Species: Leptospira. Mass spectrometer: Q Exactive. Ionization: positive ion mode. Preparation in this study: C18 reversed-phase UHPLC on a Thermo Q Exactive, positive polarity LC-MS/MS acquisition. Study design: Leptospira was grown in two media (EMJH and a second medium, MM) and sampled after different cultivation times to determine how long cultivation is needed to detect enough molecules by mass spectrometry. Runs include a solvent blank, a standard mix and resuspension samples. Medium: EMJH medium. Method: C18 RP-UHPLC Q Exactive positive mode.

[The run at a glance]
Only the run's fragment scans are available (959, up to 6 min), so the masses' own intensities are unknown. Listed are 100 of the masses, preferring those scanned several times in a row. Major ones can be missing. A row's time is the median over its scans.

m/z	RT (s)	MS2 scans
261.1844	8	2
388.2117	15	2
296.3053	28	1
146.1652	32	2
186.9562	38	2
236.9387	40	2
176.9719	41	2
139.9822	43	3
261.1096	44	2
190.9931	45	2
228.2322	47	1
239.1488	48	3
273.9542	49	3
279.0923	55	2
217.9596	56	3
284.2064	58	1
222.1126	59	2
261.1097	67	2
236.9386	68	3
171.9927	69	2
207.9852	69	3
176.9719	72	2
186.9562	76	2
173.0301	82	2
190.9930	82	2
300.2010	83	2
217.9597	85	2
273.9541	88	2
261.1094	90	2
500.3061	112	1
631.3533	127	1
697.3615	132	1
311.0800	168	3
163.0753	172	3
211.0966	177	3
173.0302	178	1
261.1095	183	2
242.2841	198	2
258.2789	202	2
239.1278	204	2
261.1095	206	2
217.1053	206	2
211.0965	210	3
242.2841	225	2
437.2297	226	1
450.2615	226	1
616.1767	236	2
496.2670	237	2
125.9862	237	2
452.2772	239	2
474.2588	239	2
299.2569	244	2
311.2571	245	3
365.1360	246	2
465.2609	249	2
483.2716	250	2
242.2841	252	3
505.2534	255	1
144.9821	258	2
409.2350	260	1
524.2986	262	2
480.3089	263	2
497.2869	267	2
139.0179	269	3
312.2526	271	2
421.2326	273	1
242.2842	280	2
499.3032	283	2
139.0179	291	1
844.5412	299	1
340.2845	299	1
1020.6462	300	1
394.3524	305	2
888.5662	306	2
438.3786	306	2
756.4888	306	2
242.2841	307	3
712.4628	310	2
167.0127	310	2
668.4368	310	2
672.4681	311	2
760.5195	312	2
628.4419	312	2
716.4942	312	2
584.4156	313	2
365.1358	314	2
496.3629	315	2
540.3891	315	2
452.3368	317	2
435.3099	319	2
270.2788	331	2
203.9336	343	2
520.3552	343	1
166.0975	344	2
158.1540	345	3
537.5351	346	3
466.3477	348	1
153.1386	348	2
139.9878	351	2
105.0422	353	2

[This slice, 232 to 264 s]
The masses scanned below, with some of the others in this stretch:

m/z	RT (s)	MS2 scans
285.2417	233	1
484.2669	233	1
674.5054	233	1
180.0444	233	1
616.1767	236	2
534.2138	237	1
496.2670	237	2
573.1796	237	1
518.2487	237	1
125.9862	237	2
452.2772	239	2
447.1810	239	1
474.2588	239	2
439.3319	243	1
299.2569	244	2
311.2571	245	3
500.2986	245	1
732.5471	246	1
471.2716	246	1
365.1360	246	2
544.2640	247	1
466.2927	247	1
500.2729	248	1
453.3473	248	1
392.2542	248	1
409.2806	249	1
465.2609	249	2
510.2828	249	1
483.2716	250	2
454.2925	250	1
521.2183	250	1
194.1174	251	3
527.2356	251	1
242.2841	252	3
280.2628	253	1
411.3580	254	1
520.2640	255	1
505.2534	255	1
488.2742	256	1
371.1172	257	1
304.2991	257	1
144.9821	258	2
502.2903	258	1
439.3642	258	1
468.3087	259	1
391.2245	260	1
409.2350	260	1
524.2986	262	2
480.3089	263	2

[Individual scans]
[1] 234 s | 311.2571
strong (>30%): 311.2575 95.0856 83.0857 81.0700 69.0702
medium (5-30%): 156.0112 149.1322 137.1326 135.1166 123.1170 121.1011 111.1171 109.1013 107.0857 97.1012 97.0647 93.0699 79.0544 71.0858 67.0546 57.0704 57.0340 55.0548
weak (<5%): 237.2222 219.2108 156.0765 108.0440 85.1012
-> The ion is C19H35O3+. Estimated probability 1.00. Class: Glycerolipids. May be an in-source fragment.
Fragment ions:
- m/z 55.0548 C4H7+
- m/z 57.0340 C3H5O+
- m/z 57.0704 C4H9+
- m/z 67.0546 C5H7+
- m/z 69.0702 C5H9+
- m/z 71.0858 C5H11+
- m/z 79.0544 C6H7+
- m/z 81.0700 C6H9+
- m/z 83.0857 C6H11+
- m/z 85.1012 C6H13+
- m/z 93.0699 C7H9+
- m/z 95.0856 C7H11+
- m/z 97.0647 C6H9O+
- m/z 97.1012 C7H13+
- m/z 107.0857 C8H11+
- m/z 109.1013 C8H13+
- m/z 111.1171 C8H15+
- m/z 121.1011 C9H13+
- m/z 123.1170 C9H15+
- m/z 135.1166 C10H15+
- m/z 137.1326 C10H17+
- m/z 149.1322 C11H17+
- m/z 219.2108 C16H27+ loss of C3H8O3
- m/z 237.2222 C16H29O+ loss of C3H6O2
- m/z 311.2575 C19H35O3+ precursor

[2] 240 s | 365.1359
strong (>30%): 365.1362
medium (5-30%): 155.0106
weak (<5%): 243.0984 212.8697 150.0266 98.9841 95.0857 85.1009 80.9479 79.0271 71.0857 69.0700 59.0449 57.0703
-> Tentatively Di(propylene glycol) dibenzoate, CC(COCC(C)OC(=O)c1ccccc1)OC(=O)c1ccccc1 (C20H22O5, [M+Na]+). Estimated probability 0.54. Class: Benzene and substituted derivatives. This ion alone may not settle the call.
Fragment ions:
- m/z 57.0703 C4H9+
- m/z 69.0700 C5H9+
- m/z 71.0857 C5H11+
- m/z 85.1009 C6H13+
- m/z 95.0857 C7H11+
- m/z 243.0984 C13H16NaO3+
- m/z 365.1362 C20H22NaO5+ precursor

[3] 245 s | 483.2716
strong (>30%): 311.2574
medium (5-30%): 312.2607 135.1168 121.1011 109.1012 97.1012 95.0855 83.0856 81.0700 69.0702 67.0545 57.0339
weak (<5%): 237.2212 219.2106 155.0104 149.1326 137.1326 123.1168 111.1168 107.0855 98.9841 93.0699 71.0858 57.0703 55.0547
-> C22H44O9P+; most likely C22H43O9P as [M+H]+. No structure assigned. Estimated probability 0.96.
Fragment ions:
- m/z 55.0547 C4H7+
- m/z 57.0339 C3H5O+
- m/z 57.0703 C4H9+
- m/z 67.0545 C5H7+
- m/z 69.0702 C5H9+
- m/z 81.0700 C6H9+
- m/z 83.0856 C6H11+
- m/z 95.0855 C7H11+
- m/z 97.1012 C7H13+
- m/z 109.1012 C8H13+
- m/z 121.1011 C9H13+
- m/z 135.1168 C10H15+
- m/z 311.2574 C19H35O3+

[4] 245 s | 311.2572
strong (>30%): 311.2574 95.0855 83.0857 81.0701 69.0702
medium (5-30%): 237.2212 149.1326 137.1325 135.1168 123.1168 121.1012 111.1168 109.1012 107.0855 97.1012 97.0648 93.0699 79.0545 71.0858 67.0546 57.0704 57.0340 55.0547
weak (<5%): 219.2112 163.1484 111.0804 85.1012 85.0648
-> The ion is C19H35O3+. Estimated probability 1.00. Class: Glycerolipids. May be an in-source fragment.
Fragment ions:
- m/z 55.0547 C4H7+
- m/z 57.0340 C3H5O+
- m/z 57.0704 C4H9+
- m/z 67.0546 C5H7+
- m/z 69.0702 C5H9+
- m/z 71.0858 C5H11+
- m/z 79.0545 C6H7+
- m/z 81.0701 C6H9+
- m/z 83.0857 C6H11+
- m/z 85.0648 C5H9O+
- m/z 85.1012 C6H13+
- m/z 93.0699 C7H9+
- m/z 95.0855 C7H11+
- m/z 97.0648 C6H9O+
- m/z 97.1012 C7H13+
- m/z 107.0855 C8H11+
- m/z 109.1012 C8H13+
- m/z 111.0804 C7H11O+
- m/z 111.1168 C8H15+
- m/z 121.1012 C9H13+
- m/z 123.1168 C9H15+
- m/z 135.1168 C10H15+
- m/z 137.1325 C10H17+
- m/z 149.1326 C11H17+
- m/z 163.1484 C12H19+
- m/z 219.2112 C16H27+ loss of C3H8O3
- m/z 237.2212 C16H29O+ loss of C3H6O2
- m/z 311.2574 C19H35O3+ precursor

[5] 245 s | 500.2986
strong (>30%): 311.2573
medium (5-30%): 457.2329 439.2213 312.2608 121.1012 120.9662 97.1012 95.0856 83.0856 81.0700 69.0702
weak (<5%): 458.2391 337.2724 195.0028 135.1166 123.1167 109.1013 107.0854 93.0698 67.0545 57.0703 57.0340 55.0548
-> Appears at about the same time as scan 3, and the two masses fit one molecule, C22H43O9P, as [M+H]+ there and [M+NH4]+ here. The ion is then C22H47NO9P+.
Fragment ions:
- m/z 67.0545 C5H7+
- m/z 69.0702 C5H9+
- m/z 81.0700 C6H9+
- m/z 83.0856 C6H11+
- m/z 95.0856 C7H11+
- m/z 97.1012 C7H13+
- m/z 121.1012 C9H13+
- m/z 135.1166 C10H15+
- m/z 311.2573 C19H35O3+

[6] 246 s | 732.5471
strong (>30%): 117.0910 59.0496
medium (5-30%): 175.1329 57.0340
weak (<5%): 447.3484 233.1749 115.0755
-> [M+NH4]+ of C36H74O13: PPG (12), CC(O)COC(C)COC(C)COC(C)COC(C)COC(C)COC(C)COC(C)COC(C)COC(C)COC(C)COC(C)CO. Estimated probability 0.95. Class: Organooxygen compounds.
Fragment ions:
- m/z 57.0340 C3H5O+
- m/z 59.0496 C3H7O+
- m/z 117.0910 C6H13O2+
- m/z 175.1329 C9H19O3+
- m/z 233.1749 C12H25O4+
Candidates for C36H74O13 [M+NH4]+, with the chance of each:
- PPG (12), CC(O)COC(C)COC(C)COC(C)COC(C)COC(C)COC(C)COC(C)COC(C)COC(C)COC(C)COC(C)CO 95%
- not listed 5%

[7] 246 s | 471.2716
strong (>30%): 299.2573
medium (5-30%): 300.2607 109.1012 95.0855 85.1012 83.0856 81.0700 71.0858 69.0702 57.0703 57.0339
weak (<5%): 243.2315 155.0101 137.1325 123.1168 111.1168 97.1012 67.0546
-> [M+H]+ of LPG 15:0, C21H43O9P. Estimated probability 0.93.
Fragment ions:
- m/z 57.0339 C3H5O+
- m/z 57.0703 C4H9+
- m/z 69.0702 C5H9+
- m/z 71.0858 C5H11+
- m/z 81.0700 C6H9+
- m/z 83.0856 C6H11+
- m/z 85.1012 C6H13+
- m/z 95.0855 C7H11+
- m/z 97.1012 C7H13+
- m/z 109.1012 C8H13+
- m/z 299.2573 C18H35O3+

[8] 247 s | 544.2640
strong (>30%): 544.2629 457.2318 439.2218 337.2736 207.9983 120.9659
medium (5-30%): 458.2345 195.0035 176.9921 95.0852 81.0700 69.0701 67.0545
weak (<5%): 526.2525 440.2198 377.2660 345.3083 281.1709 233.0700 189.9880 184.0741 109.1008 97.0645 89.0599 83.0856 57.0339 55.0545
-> Probably LPS 18:2, C24H44NO9P, as [M+Na]+. Estimated probability 0.89.
Fragment ions:
- m/z 57.0339 C3H5O+
- m/z 67.0545 C5H7+
- m/z 69.0701 C5H9+
- m/z 81.0700 C6H9+
- m/z 95.0852 C7H11+
- m/z 97.0645 C6H9O+
- m/z 109.1008 C8H13+
- m/z 176.9921 C3H7NaO5P+
- m/z 189.9880 C3H6NNaO5P+
- m/z 195.0035 C3H9NaO6P+
- m/z 207.9983 C3H8NNaO6P+
- m/z 337.2736 C21H37O3+
- m/z 377.2660 C21H38NaO4+
- m/z 439.2218 C21H37NaO6P+
- m/z 440.2198 C22H35NO6P+
- m/z 457.2318 C21H39NaO7P+ loss of C3H5NO2
- m/z 526.2525 C24H42NNaO8P+ loss of H2O
- m/z 544.2629 C24H44NNaO9P+ precursor

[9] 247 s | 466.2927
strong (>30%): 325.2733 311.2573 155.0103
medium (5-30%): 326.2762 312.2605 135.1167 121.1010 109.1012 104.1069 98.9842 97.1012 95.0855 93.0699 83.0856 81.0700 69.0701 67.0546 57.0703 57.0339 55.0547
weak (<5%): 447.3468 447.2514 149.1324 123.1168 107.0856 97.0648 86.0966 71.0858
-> LPE 17:1, C22H44NO7P, [M+H]+; lysophosphatidylethanolamine by its class-specific fragments.
Fragment ions:
- m/z 55.0547 C4H7+
- m/z 57.0339 C3H5O+
- m/z 57.0703 C4H9+
- m/z 67.0546 C5H7+
- m/z 69.0701 C5H9+
- m/z 71.0858 C5H11+
- m/z 81.0700 C6H9+
- m/z 83.0856 C6H11+
- m/z 93.0699 C7H9+
- m/z 95.0855 C7H11+
- m/z 97.1012 C7H13+
- m/z 98.9842 H4O4P+
- m/z 107.0856 C8H11+
- m/z 109.1012 C8H13+
- m/z 121.1010 C9H13+
- m/z 123.1168 C9H15+
- m/z 135.1167 C10H15+
- m/z 149.1324 C11H17+
- m/z 155.0103 C3H8O5P+
- m/z 311.2573 C19H35O3+
- m/z 325.2733 C20H37O3+

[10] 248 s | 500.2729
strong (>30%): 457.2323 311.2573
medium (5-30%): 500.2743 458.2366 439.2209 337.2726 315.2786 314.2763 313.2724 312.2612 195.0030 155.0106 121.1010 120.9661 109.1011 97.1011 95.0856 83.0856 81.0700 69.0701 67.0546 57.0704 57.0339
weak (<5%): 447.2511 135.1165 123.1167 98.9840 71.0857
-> Small ions: 121.1010 C9H13+, 109.1011 C8H13+, 97.1011 C7H13+, 95.0856 C7H11+, 83.0856 C6H11+, 81.0700 C6H9+, 69.0701 C5H9+, 67.0546 C5H7+, 57.0704 C4H9+, 57.0339 C3H5O+. Tentative formulas, best first: C25H39N3NaO6+ 0.13. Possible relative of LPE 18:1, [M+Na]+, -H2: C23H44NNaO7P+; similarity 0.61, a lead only.

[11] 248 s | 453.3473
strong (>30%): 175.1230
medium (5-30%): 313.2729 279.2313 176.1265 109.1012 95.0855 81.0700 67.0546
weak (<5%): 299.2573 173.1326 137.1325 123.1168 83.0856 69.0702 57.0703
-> Small ions: 109.1012 C8H13+, 95.0855 C7H11+, 81.0700 C6H9+, 67.0546 C5H7+. Tentative formulas, best first: C29H45N2O2+ 0.48.

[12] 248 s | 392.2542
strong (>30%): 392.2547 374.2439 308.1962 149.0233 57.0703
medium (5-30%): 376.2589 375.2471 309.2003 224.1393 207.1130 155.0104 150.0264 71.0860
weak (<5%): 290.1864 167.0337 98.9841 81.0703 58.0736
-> Ion formula probably C21H34N3O4+. Estimated probability 0.87.
Fragment ions:
- m/z 57.0703 C4H9+
- m/z 71.0860 C5H11+
- m/z 149.0233 C8H5O3+
- m/z 207.1130 C11H15N2O2+
- m/z 224.1393 C11H18N3O2+
- m/z 308.1962 C16H26N3O3+ loss of C5H8O
- m/z 374.2439 C21H32N3O3+ loss of H2O
- m/z 392.2547 C21H34N3O4+ precursor

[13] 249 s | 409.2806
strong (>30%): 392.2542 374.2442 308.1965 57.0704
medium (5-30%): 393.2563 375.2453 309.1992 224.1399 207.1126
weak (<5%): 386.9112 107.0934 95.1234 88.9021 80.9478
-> Ion formula probably C21H37N4O4+. Estimated probability 0.57.
Fragment ions:
- m/z 57.0704 C4H9+
- m/z 207.1126 C11H15N2O2+
- m/z 224.1399 C11H18N3O2+
- m/z 308.1965 C16H26N3O3+
- m/z 374.2442 C21H32N3O3+ loss of H2O + NH3
- m/z 392.2542 C21H34N3O4+ loss of NH3

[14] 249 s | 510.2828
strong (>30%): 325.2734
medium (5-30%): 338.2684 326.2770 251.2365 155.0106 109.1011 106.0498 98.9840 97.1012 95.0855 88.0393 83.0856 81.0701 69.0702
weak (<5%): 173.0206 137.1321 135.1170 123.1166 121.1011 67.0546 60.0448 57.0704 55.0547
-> A weak lead: LPS 17:1, C23H44NO9P, [M+H]+. Estimated probability 0.64.
Fragment ions:
- m/z 57.0704 C4H9+
- m/z 69.0702 C5H9+
- m/z 81.0701 C6H9+
- m/z 83.0856 C6H11+
- m/z 88.0393 C3H6NO2+
- m/z 95.0855 C7H11+
- m/z 97.1012 C7H13+
- m/z 98.9840 H4O4P+
- m/z 106.0498 C3H8NO3+
- m/z 109.1011 C8H13+
- m/z 121.1011 C9H13+
- m/z 155.0106 C3H8O5P+
- m/z 173.0206 C3H10O6P+
- m/z 251.2365 C17H31O+
- m/z 325.2734 C20H37O3+
- m/z 338.2684 C20H36NO3+

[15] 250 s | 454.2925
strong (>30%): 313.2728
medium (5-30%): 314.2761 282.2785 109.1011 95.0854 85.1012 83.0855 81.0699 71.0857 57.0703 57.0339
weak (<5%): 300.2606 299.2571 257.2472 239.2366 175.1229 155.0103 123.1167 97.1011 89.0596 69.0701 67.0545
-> Level 3: LPE 16:0 | C21H44NO7P | [M+H]+.
Fragment ions:
- m/z 57.0339 C3H5O+
- m/z 57.0703 C4H9+
- m/z 69.0701 C5H9+
- m/z 71.0857 C5H11+
- m/z 81.0699 C6H9+
- m/z 83.0855 C6H11+
- m/z 85.1012 C6H13+
- m/z 95.0854 C7H11+
- m/z 97.1011 C7H13+
- m/z 109.1011 C8H13+
- m/z 257.2472 C16H33O2+
- m/z 282.2785 C18H36NO+
- m/z 299.2571 C18H35O3+
- m/z 313.2728 C19H37O3+

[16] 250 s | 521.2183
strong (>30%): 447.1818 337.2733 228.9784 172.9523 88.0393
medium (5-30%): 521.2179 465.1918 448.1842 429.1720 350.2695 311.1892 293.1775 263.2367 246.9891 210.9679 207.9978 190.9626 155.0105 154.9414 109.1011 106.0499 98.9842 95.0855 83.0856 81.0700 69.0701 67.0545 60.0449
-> Small ions: 109.1011 C8H13+, 106.0499 C3H8NO3+, 95.0855 C7H11+, 88.0393 C3H6NO2+, 83.0856 C6H11+, 81.0700 C6H9+, 69.0701 C5H9+, 67.0545 C5H7+, 60.0449 C2H6NO+.

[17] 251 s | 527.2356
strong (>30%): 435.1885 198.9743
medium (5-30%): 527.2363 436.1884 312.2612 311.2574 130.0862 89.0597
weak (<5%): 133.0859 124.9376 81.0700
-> Comes out with scan 3, and the two masses fit one molecule, C22H43O9P, as [M+H]+ there and [M+2Na-H]+ here. Going by this scan only: Small ions: 130.0862 C6H12NO2+, 89.0597 C4H9O2+.

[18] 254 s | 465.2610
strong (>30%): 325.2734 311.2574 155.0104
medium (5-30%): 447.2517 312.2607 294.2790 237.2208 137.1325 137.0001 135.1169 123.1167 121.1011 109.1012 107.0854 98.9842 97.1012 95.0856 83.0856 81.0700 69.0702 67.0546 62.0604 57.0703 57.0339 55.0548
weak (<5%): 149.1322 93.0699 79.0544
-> Comes out with scan 3, and the two masses fit one molecule, C22H43O9P, as [M+H]+ there and [M+H-H2O]+ here. So this ion is probably C22H42O8P+.
Fragment ions:
- m/z 55.0548 C4H7+
- m/z 57.0339 C3H5O+
- m/z 57.0703 C4H9+
- m/z 67.0546 C5H7+
- m/z 69.0702 C5H9+
- m/z 79.0544 C6H7+
- m/z 81.0700 C6H9+
- m/z 83.0856 C6H11+
- m/z 93.0699 C7H9+
- m/z 95.0856 C7H11+
- m/z 97.1012 C7H13+
- m/z 98.9842 H4O4P+
- m/z 107.0854 C8H11+
- m/z 109.1012 C8H13+
- m/z 121.1011 C9H13+
- m/z 123.1167 C9H15+
- m/z 135.1169 C10H15+
- m/z 137.0001 C3H6O4P+
- m/z 137.1325 C10H17+
- m/z 149.1322 C11H17+
- m/z 155.0104 C3H8O5P+
- m/z 237.2208 C16H29O+
- m/z 311.2574 C19H35O3+
- m/z 325.2734 C20H37O3+
- m/z 447.2517 C22H40O7P+ loss of H2O

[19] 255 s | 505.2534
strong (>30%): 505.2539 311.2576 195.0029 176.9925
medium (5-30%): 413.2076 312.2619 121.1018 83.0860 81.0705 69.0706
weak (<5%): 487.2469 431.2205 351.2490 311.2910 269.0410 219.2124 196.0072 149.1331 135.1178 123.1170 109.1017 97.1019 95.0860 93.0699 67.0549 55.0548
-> [M+Na]+ of LPG 16:1, C22H43O9P. Estimated probability 0.97.
Fragment ions:
- m/z 69.0706 C5H9+
- m/z 81.0705 C6H9+
- m/z 83.0860 C6H11+
- m/z 95.0860 C7H11+
- m/z 121.1018 C9H13+
- m/z 135.1178 C10H15+
- m/z 176.9925 C3H7NaO5P+
- m/z 195.0029 C3H9NaO6P+
- m/z 311.2576 C19H35O3+
- m/z 505.2539 C22H43NaO9P+ precursor

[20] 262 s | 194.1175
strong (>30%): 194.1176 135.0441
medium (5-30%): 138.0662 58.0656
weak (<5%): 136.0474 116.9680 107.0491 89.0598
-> Tentatively (4-carboxyphenyl)methyl-trimethylazanium, C[N+](C)(C)Cc1ccc(C(=O)O)cc1 (C11H16NO2, [M]+). Estimated probability 0.56.
Fragment ions:
- m/z 58.0656 C3H8N+
- m/z 107.0491 C7H7O+ loss of C4H9NO
- m/z 135.0441 C8H7O2+ loss of C3H9N
- m/z 194.1176 C11H16NO2+ precursor
Candidates for C11H16NO2 [M]+, with the chance of each:
- (4-carboxyphenyl)methyl-trimethylazanium, C[N+](C)(C)Cc1ccc(C(=O)O)cc1 56%
- (3-carboxyphenyl)methyl-trimethylazanium, C[N+](C)(C)Cc1cccc(C(=O)O)c1 6%
- not listed 38%

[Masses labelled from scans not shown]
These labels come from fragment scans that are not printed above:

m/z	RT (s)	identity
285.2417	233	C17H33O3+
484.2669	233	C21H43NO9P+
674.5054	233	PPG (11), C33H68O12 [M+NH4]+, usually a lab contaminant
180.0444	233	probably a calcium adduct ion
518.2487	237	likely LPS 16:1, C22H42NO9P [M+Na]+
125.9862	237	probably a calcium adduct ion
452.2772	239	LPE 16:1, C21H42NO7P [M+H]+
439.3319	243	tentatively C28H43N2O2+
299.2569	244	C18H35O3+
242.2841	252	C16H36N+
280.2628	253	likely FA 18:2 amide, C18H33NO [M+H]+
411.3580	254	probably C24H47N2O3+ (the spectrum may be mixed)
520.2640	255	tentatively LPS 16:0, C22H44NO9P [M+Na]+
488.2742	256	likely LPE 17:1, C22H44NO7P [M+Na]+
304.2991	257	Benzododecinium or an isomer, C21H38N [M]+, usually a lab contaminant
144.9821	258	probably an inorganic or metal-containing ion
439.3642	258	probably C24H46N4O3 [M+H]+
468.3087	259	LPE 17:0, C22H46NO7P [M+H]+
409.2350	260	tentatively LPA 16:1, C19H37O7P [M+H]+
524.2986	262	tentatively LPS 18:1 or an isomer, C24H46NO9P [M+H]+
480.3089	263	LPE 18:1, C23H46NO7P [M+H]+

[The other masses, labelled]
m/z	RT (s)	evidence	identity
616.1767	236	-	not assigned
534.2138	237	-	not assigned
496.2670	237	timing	probably [M+H]+ of the molecule that gives 518.2487 (likely LPS 16:1)
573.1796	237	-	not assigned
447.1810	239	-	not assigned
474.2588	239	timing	probably [M+Na]+ of the molecule that gives 452.2772 (LPE 16:1)
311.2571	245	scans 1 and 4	C19H35O3+
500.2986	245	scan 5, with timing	probably [M+NH4]+ of the molecule that gives 483.2716 (C22H43O9P)
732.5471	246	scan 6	PPG (12), C36H74O13 [M+NH4]+, usually a lab contaminant
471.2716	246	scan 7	LPG 15:0, C21H43O9P [M+H]+
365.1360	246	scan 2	tentatively Di(propylene glycol) dibenzoate, C20H22O5 [M+Na]+, usually a lab contaminant
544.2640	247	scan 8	likely LPS 18:2, C24H44NO9P [M+Na]+
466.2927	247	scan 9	LPE 17:1, C22H44NO7P [M+H]+
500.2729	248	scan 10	not assigned
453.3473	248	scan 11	not assigned
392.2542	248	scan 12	tentatively C21H34N3O4+
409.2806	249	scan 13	tentatively C21H37N4O4+
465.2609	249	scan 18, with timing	probably [M+H-H2O]+ of the molecule that gives 483.2716 (C22H43O9P)
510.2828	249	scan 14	tentatively LPS 17:1, C23H44NO9P [M+H]+
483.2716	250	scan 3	probably C22H43O9P [M+H]+
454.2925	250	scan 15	LPE 16:0, C21H44NO7P [M+H]+
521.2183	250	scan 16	not assigned
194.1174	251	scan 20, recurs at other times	tentatively (4-carboxyphenyl)methyl-trimethylazanium, C11H16NO2 [M]+, usually a lab contaminant (perhaps background, or a peak's tail)
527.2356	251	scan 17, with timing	probably [M+2Na-H]+ of the molecule that gives 505.2534 (LPG 16:1)
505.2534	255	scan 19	LPG 16:1, C22H43O9P [M+Na]+
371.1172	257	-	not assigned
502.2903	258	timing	probably [M+Na]+ of the molecule that gives 480.3089 (LPE 18:1)
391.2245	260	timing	probably [M+H-H2O]+ of the molecule that gives 409.2350 (tentatively LPA 16:1)

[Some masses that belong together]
- At 237 s, 2 masses probably come from one molecule, likely LPS 16:1 (C22H42NO9P): 518.2487 [M+Na]+ and 496.2670 [M+H]+.
- At 239 s, 2 masses probably come from one molecule, LPE 16:1 (C21H42NO7P): 452.2772 [M+H]+ and 474.2588 [M+Na]+.
- At 250 s, 3 masses probably come from one molecule, C22H43O9P: 483.2716 [M+H]+, 500.2986 [M+NH4]+ and 465.2609 [M+H-H2O]+.
- At 255 s, 2 masses probably come from one molecule, LPG 16:1 (C22H43O9P): 505.2534 [M+Na]+ and 527.2356 [M+2Na-H]+.
- At 260 s, 2 masses probably come from one molecule, tentatively LPA 16:1 (C19H37O7P): 409.2350 [M+H]+ and 391.2245 [M+H-H2O]+.
- At 263 s, 2 masses probably come from one molecule, LPE 18:1 (C23H46NO7P): 480.3089 [M+H]+ and 502.2903 [M+Na]+.